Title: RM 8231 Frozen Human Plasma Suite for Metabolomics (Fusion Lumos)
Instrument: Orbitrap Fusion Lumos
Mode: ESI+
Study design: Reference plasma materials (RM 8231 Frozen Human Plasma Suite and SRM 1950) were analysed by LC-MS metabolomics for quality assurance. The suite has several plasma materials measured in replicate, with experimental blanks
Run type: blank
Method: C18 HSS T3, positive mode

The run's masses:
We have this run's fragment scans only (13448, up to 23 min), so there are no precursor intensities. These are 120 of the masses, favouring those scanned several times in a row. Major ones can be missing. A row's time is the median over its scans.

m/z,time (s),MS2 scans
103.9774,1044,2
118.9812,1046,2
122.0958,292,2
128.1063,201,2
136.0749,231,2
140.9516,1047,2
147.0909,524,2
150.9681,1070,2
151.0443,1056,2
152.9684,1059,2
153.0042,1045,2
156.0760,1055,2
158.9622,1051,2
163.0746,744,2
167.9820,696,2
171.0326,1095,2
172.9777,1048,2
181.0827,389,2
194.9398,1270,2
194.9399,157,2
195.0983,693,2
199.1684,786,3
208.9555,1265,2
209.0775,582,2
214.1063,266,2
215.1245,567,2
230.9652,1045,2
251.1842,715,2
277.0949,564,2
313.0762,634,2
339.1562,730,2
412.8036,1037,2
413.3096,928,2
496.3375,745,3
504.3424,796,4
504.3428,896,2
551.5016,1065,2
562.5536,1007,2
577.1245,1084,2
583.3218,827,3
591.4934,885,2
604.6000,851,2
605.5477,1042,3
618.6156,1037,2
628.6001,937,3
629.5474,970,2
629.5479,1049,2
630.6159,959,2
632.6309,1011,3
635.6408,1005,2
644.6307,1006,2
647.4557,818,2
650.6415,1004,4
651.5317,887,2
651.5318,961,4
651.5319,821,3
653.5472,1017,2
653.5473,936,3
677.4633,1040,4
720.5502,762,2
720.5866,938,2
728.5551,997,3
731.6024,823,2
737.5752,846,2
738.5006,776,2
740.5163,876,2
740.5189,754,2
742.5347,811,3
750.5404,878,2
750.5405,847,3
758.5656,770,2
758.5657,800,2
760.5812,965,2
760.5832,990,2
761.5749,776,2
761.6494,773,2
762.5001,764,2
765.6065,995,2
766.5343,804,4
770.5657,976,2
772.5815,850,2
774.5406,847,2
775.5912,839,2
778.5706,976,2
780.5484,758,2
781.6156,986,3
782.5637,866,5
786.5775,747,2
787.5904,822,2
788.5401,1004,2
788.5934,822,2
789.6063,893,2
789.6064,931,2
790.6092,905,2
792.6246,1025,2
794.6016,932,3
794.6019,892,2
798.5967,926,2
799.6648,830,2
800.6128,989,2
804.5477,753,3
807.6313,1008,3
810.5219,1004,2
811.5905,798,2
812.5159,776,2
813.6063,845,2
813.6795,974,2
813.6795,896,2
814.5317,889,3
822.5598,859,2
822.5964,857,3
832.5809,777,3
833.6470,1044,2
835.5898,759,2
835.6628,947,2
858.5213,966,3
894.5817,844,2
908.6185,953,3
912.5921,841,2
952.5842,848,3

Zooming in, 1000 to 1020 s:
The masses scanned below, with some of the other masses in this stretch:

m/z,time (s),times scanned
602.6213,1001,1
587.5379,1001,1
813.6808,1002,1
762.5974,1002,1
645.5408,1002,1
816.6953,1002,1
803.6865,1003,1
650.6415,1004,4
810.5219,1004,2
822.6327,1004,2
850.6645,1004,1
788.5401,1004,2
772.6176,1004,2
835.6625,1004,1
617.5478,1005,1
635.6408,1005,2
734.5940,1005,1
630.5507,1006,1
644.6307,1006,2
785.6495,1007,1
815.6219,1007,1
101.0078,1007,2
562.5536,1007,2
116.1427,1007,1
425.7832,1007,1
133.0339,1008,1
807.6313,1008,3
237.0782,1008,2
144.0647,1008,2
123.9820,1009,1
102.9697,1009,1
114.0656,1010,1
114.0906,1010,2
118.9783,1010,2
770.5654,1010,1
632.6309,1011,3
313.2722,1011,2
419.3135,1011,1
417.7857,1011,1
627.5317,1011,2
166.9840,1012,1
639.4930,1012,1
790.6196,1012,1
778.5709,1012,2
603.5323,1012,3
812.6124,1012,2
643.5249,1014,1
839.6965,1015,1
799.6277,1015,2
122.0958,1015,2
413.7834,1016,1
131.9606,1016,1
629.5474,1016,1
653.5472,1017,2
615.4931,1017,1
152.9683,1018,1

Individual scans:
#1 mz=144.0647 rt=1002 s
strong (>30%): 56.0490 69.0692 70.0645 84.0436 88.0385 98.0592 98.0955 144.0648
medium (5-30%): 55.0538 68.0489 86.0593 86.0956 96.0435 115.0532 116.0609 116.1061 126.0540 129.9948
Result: Precursor loses H2O to 126.0540, CH2O2 to 98.0592, C2H4O2 to 84.0436, C2H2O3 to 70.0645. Low-mass fragments fit 126.0540 C6H8NO2+, 98.0592 C5H8NO+, 96.0435 C5H6NO+, 88.0385 C3H6NO2+, 86.0593 C4H8NO+, 84.0436 C4H6NO+, 70.0645 C4H8N+, 69.0692 C5H9+, 68.0489 C4H6N+, 56.0490 C3H6N+, 55.0538 C4H7+. Often a marker: 84.0436 (glutamate or glutamine fragment), 70.0645 (proline immonium); isomers are possible.

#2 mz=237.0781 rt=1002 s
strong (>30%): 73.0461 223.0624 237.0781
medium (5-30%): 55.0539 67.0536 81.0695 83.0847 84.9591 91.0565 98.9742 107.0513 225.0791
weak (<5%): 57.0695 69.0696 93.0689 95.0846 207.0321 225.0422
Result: Likely siloxane background ion.

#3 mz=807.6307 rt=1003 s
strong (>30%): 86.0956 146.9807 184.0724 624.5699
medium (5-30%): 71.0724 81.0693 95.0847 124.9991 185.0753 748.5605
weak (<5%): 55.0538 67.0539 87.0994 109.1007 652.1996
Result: Tentative composition C45H89N2NaO6P+.
Peaks: 146.9807 C2H5NaO4P+; 95.0847 C7H11+; 86.0956 C5H12N+; 81.0693 C6H9+

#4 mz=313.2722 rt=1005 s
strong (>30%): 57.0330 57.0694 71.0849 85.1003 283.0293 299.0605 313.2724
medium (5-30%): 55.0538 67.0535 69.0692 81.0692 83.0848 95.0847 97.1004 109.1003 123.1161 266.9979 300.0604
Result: A weak lead: MG 16:0, C19H38O4, [M+H-H2O]+.
Peaks: 313.2724 C19H37O3+ (precursor); 123.1161 C9H15+ (C10H22O3 lost); 109.1003 C8H13+; 97.1004 C7H13+; 95.0847 C7H11+; 85.1003 C6H13+; 83.0848 C6H11+; 81.0692 C6H9+; 71.0849 C5H11+; 69.0692 C5H9+; 67.0535 C5H7+; 57.0694 C4H9+; 57.0330 C3H5O+; 55.0538 C4H7+

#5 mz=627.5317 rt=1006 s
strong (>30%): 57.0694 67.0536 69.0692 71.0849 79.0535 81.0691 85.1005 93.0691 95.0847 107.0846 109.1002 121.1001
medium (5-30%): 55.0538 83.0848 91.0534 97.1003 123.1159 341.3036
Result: Tentative composition C41H71O4+.
Peaks: 341.3036 C21H41O3+; 123.1159 C9H15+; 121.1001 C9H13+; 109.1002 C8H13+; 107.0846 C8H11+; 97.1003 C7H13+; 95.0847 C7H11+; 93.0691 C7H9+; 91.0534 C7H7+; 85.1005 C6H13+; 83.0848 C6H11+; 81.0691 C6H9+; 79.0535 C6H7+; 71.0849 C5H11+; 69.0692 C5H9+; 67.0536 C5H7+; 57.0694 C4H9+; 55.0538 C4H7+

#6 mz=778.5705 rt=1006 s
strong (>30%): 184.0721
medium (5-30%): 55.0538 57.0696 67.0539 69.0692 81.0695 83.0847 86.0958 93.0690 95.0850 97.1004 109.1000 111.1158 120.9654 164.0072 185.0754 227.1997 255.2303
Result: Tentative composition C45H81NO7P+. Class: Glycerophospholipids.
Peaks: 255.2303 C16H31O2+; 227.1997 C14H27O2+; 184.0721 C5H15NO4P+; 111.1158 C8H15+; 109.1000 C8H13+; 97.1004 C7H13+; 95.0850 C7H11+; 93.0690 C7H9+; 86.0958 C5H12N+; 83.0847 C6H11+; 81.0695 C6H9+; 69.0692 C5H9+; 67.0539 C5H7+; 57.0696 C4H9+; 55.0538 C4H7+

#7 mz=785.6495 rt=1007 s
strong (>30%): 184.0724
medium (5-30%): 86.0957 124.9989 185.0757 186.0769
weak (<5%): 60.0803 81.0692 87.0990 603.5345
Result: Fragments are those of a sphingomyelin. Mass fits SM 40:2;O2, C45H89N2O6P, as [M+H]+.
Peaks: 184.0724 C5H15NO4P+; 124.9989 C2H6O4P+; 86.0957 C5H12N+

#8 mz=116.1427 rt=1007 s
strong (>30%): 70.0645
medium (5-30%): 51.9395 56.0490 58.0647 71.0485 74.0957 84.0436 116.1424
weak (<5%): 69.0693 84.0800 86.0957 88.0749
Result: Tentative composition C7H18N+. Some main peaks are unassigned, so the spectrum may be mixed.

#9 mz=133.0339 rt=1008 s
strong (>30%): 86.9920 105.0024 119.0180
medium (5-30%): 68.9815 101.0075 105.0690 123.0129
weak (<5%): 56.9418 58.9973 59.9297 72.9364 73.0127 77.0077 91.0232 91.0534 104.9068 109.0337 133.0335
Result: Reads as magnesium adduct ion (MgC3H9O4+).

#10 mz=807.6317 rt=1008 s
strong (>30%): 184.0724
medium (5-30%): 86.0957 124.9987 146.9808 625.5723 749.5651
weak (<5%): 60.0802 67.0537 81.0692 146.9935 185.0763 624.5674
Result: Comes out with scan 7, and the two masses fit one molecule, C45H89N2O6P, as [M+H]+ there and [M+Na]+ here. So this ion is probably C45H89N2NaO6P+.
Peaks: 146.9808 C2H5NaO4P+; 86.0957 C5H12N+

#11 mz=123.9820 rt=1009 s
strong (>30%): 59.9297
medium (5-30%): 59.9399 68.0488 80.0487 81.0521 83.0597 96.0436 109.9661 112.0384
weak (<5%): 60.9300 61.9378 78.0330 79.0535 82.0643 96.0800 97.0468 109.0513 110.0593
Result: Unassigned.

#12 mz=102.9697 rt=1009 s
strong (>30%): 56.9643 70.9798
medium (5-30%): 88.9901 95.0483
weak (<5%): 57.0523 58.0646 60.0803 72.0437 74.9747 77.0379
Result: Reads as calcium adduct ion (CaCH3O3+).

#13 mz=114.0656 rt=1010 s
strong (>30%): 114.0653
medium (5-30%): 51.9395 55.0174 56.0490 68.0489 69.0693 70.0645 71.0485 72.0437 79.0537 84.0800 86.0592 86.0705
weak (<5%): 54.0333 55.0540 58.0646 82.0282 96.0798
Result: Ion C4H8N3O+, likely [M+H]+ of C4H7N3O; structure open.

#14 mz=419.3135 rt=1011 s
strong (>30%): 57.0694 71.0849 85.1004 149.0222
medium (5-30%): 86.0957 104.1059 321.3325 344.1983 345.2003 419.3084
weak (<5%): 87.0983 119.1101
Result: Low-mass fragments fit 104.1059 C5H14NO+, 86.0957 C5H12N+, 85.1004 C6H13+, 71.0849 C5H11+, 57.0694 C4H9+. Often a marker: 86.0957 (leucine or isoleucine immonium); isomers are possible.

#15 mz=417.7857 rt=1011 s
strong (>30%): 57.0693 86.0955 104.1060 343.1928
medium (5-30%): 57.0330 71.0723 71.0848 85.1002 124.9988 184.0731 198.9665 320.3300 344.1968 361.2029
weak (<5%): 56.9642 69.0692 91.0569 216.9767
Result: Low-mass fragments fit 104.1060 C5H14NO+, 86.0955 C5H12N+, 85.1002 C6H13+, 71.0848 C5H11+, 57.0693 C4H9+, 57.0330 C3H5O+. Often a marker: 104.1060 (choline); isomers are possible.

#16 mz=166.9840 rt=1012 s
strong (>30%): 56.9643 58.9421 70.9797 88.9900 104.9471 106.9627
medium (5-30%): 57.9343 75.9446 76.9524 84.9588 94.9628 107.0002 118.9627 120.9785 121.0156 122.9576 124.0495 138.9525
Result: Likely inorganic or metal-containing ion.

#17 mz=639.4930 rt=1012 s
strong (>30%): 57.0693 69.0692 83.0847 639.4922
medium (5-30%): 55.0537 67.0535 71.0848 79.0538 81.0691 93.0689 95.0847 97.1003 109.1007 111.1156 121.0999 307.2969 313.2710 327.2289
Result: Tentative composition C39H68NaO5+.
Peaks: 639.4922 C39H68NaO5+ (precursor); 327.2289 C22H31O2+; 313.2710 C19H37O3+; 307.2969 C21H39O+; 121.0999 C9H13+; 111.1156 C8H15+; 109.1007 C8H13+; 97.1003 C7H13+; 95.0847 C7H11+; 93.0689 C7H9+; 83.0847 C6H11+; 81.0691 C6H9+; 79.0538 C6H7+; 71.0848 C5H11+; 69.0692 C5H9+; 67.0535 C5H7+; 57.0693 C4H9+; 55.0537 C4H7+

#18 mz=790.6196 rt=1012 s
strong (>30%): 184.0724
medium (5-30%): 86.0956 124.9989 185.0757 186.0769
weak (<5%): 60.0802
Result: Probably PC 36:1, C44H86NO8P, as [M+H]+. The selected precursor is its M+2 isotope peak.

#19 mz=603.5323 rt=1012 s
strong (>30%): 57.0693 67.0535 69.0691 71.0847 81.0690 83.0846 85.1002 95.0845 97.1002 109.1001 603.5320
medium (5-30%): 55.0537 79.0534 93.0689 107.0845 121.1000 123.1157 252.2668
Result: Ion C39H71O4+, likely [M+H-H2O]+ of C39H72O5; structure open. Class: Glycerolipids.
Peaks: 603.5320 C39H71O4+ (precursor); 123.1157 C9H15+; 121.1000 C9H13+; 109.1001 C8H13+; 107.0845 C8H11+; 97.1002 C7H13+; 95.0845 C7H11+; 93.0689 C7H9+; 85.1002 C6H13+; 83.0846 C6H11+; 81.0690 C6H9+; 79.0534 C6H7+; 71.0847 C5H11+; 69.0691 C5H9+; 67.0535 C5H7+; 57.0693 C4H9+; 55.0537 C4H7+

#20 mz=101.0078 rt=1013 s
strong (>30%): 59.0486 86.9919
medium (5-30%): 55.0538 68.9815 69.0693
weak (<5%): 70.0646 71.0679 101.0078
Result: Reads as magnesium adduct ion (MgC2H5O3+). A better scan would help confirm this.

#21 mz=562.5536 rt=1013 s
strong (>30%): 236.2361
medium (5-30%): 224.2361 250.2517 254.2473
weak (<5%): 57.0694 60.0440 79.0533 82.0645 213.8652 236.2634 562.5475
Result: Probably Cer 37:1;O2, C37H73NO3, as [M+H-H2O]+.
Peaks: 562.5475 C37H72NO2+ (precursor); 250.2517 C17H32N+; 236.2361 C16H30N+; 224.2361 C15H30N+; 82.0645 C5H8N+

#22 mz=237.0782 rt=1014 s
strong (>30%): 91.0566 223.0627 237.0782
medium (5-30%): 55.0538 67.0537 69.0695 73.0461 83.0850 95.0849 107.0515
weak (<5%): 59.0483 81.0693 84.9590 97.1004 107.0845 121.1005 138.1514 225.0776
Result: Likely siloxane background ion.

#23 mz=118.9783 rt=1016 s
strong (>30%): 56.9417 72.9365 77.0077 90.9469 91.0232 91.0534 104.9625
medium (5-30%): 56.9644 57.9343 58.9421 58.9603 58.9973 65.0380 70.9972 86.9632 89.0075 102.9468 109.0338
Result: Reads as iron adduct ion (FeC2H7O2+).

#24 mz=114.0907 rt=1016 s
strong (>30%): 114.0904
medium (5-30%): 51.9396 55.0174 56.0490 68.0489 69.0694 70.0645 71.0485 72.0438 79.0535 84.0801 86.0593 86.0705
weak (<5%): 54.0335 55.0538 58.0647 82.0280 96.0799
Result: Ion C6H12NO+, likely [M+H]+ of C6H11NO; structure open.
Ranked candidates for C6H11NO [M+H]+: Caprolactam, OC1=NCCCCC1 0.33; 2-imino-4-methylpentanal, CC(C)CC(=N)C=O 0.05; 2-iminohexanal, CCCCC(=N)C=O 0.05; something else 0.57
Peaks: 114.0904 C6H12NO+ (precursor); 96.0799 C6H10N+ (H2O lost); 86.0593 C4H8NO+ (C2H4 lost); 84.0801 C5H10N+ (CH2O lost); 79.0535 C6H7+ (H2O + NH3 lost); 72.0438 C3H6NO+ (C3H6 lost); 71.0485 C4H7O+ (C2H5N lost); 70.0645 C4H8N+ (C2H4O lost); 69.0694 C5H9+ (CH3NO lost); 68.0489 C4H6N+ (C2H6O lost); 58.0647 C3H8N+ (C3H4O lost); 56.0490 C3H6N+ (C3H6O lost); 55.0538 C4H7+ (C2H5NO lost); 55.0174 C3H3O+ (C3H9N lost); 54.0335 C3H4N+ (C3H8O lost)

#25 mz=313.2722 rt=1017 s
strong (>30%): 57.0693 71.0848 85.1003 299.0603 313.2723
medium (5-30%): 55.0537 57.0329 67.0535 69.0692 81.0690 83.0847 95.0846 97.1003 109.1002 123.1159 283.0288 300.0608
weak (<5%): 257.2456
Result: A weak lead: MG 16:0, C19H38O4, [M+H-H2O]+.
Peaks: 313.2723 C19H37O3+ (precursor); 257.2456 C16H33O2+ (C3H4O lost); 123.1159 C9H15+ (C10H22O3 lost); 109.1002 C8H13+; 97.1003 C7H13+; 95.0846 C7H11+; 85.1003 C6H13+; 83.0847 C6H11+; 81.0690 C6H9+; 71.0848 C5H11+; 69.0692 C5H9+; 67.0535 C5H7+; 57.0693 C4H9+; 57.0329 C3H5O+; 55.0537 C4H7+

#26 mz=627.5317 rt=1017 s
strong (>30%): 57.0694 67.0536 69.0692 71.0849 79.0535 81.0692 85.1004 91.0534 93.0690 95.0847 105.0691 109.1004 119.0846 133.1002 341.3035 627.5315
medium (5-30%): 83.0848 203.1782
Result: Tentative composition C41H71O4+.
Peaks: 627.5315 C41H71O4+ (precursor); 341.3035 C21H41O3+; 203.1782 C15H23+; 133.1002 C10H13+; 119.0846 C9H11+; 109.1004 C8H13+; 105.0691 C8H9+; 95.0847 C7H11+; 93.0690 C7H9+; 91.0534 C7H7+; 85.1004 C6H13+; 83.0848 C6H11+; 81.0692 C6H9+; 79.0535 C6H7+; 71.0849 C5H11+; 69.0692 C5H9+; 67.0536 C5H7+; 57.0694 C4H9+

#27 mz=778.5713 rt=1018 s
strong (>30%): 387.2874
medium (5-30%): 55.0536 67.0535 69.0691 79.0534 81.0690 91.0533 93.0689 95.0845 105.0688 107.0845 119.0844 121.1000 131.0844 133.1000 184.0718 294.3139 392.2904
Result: Ion C45H81NO7P+, likely [M+H]+ of C45H80NO7P; structure open. Class: Glycerophospholipids.
Peaks: 387.2874 C25H39O3+; 294.3139 C20H40N+; 184.0718 C5H15NO4P+; 133.1000 C10H13+; 131.0844 C10H11+; 121.1000 C9H13+; 119.0844 C9H11+; 107.0845 C8H11+; 105.0688 C8H9+; 95.0845 C7H11+; 93.0689 C7H9+; 91.0533 C7H7+; 81.0690 C6H9+; 79.0534 C6H7+; 69.0691 C5H9+; 67.0535 C5H7+; 55.0536 C4H7+

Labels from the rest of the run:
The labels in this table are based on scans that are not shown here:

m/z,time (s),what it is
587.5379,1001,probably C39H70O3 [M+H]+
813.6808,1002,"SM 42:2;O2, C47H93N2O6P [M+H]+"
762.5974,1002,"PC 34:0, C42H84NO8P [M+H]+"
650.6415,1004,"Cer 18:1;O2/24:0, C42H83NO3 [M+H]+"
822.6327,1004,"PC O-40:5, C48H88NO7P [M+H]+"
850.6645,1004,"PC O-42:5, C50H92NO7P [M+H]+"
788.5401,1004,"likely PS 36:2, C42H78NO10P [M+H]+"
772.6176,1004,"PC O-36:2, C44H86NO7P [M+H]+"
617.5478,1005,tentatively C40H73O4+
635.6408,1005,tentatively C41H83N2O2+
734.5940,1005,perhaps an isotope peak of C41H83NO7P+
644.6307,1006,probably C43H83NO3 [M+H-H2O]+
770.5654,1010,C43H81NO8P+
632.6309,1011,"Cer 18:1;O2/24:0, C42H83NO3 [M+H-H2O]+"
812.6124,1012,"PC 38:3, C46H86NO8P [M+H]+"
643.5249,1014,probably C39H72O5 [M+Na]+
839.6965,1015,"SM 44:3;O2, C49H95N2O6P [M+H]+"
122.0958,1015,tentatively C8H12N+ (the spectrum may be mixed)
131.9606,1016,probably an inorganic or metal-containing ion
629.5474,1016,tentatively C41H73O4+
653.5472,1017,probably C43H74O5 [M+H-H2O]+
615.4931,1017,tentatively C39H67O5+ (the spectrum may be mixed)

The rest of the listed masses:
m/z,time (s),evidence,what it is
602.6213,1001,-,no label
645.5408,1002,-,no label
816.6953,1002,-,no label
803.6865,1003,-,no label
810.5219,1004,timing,probably [M+Na]+ of the molecule that gives 788.5401 (likely PS 36:2)
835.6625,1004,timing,probably [M+Na]+ of the molecule that gives 813.6808 (SM 42:2;O2)
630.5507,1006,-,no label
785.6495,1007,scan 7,"SM 40:2;O2, C45H89N2O6P [M+H]+"
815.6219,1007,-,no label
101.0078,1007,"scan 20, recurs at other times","probably a magnesium adduct ion (perhaps background, or a peak's tail)"
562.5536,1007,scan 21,"likely Cer 37:1;O2, C37H73NO3 [M+H-H2O]+"
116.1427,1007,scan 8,tentatively C7H18N+ (the spectrum may be mixed)
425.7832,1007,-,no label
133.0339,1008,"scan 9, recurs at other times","probably a magnesium adduct ion (perhaps background, or a peak's tail)"
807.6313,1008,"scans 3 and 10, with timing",probably [M+Na]+ of the molecule that gives 785.6495 (SM 40:2;O2)
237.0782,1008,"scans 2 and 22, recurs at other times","probably a siloxane background ion (perhaps background, or a peak's tail)"
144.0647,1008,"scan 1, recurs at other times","no label (perhaps background, or a peak's tail)"
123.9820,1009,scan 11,no label
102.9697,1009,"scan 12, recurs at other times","probably a calcium adduct ion (perhaps background, or a peak's tail)"
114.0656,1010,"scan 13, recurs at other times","probably C4H7N3O [M+H]+ (perhaps background, or a peak's tail)"
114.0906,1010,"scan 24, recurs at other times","probably C6H11NO [M+H]+ (perhaps background, or a peak's tail)"
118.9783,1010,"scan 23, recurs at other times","probably an iron adduct ion (perhaps background, or a peak's tail)"
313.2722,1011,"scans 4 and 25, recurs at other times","tentatively MG 16:0, C19H38O4 [M+H-H2O]+ (perhaps background, or a peak's tail)"
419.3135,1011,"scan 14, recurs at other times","no label (perhaps background, or a peak's tail)"
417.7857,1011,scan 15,no label
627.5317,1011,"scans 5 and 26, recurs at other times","tentatively C41H71O4+ (perhaps background, or a peak's tail)"
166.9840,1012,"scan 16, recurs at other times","probably an inorganic or metal-containing ion (perhaps background, or a peak's tail)"
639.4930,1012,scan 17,tentatively C39H68NaO5+
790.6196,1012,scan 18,perhaps an isotope peak of C44H87NO8P+
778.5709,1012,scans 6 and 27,probably C45H80NO7P [M+H]+
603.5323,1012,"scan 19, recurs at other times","probably C39H72O5 [M+H-H2O]+ (perhaps background, or a peak's tail)"
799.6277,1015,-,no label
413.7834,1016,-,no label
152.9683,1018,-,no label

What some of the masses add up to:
- At 1002 s, 2 masses probably come from one molecule, SM 42:2;O2 (C47H93N2O6P): 813.6808 [M+H]+ and 835.6625 [M+Na]+.
- At 1004 s, 2 masses probably come from one molecule, likely PS 36:2 (C42H78NO10P): 788.5401 [M+H]+ and 810.5219 [M+Na]+.
- At 1007 s, 2 masses probably come from one molecule, SM 40:2;O2 (C45H89N2O6P): 785.6495 [M+H]+ and 807.6313 [M+Na]+.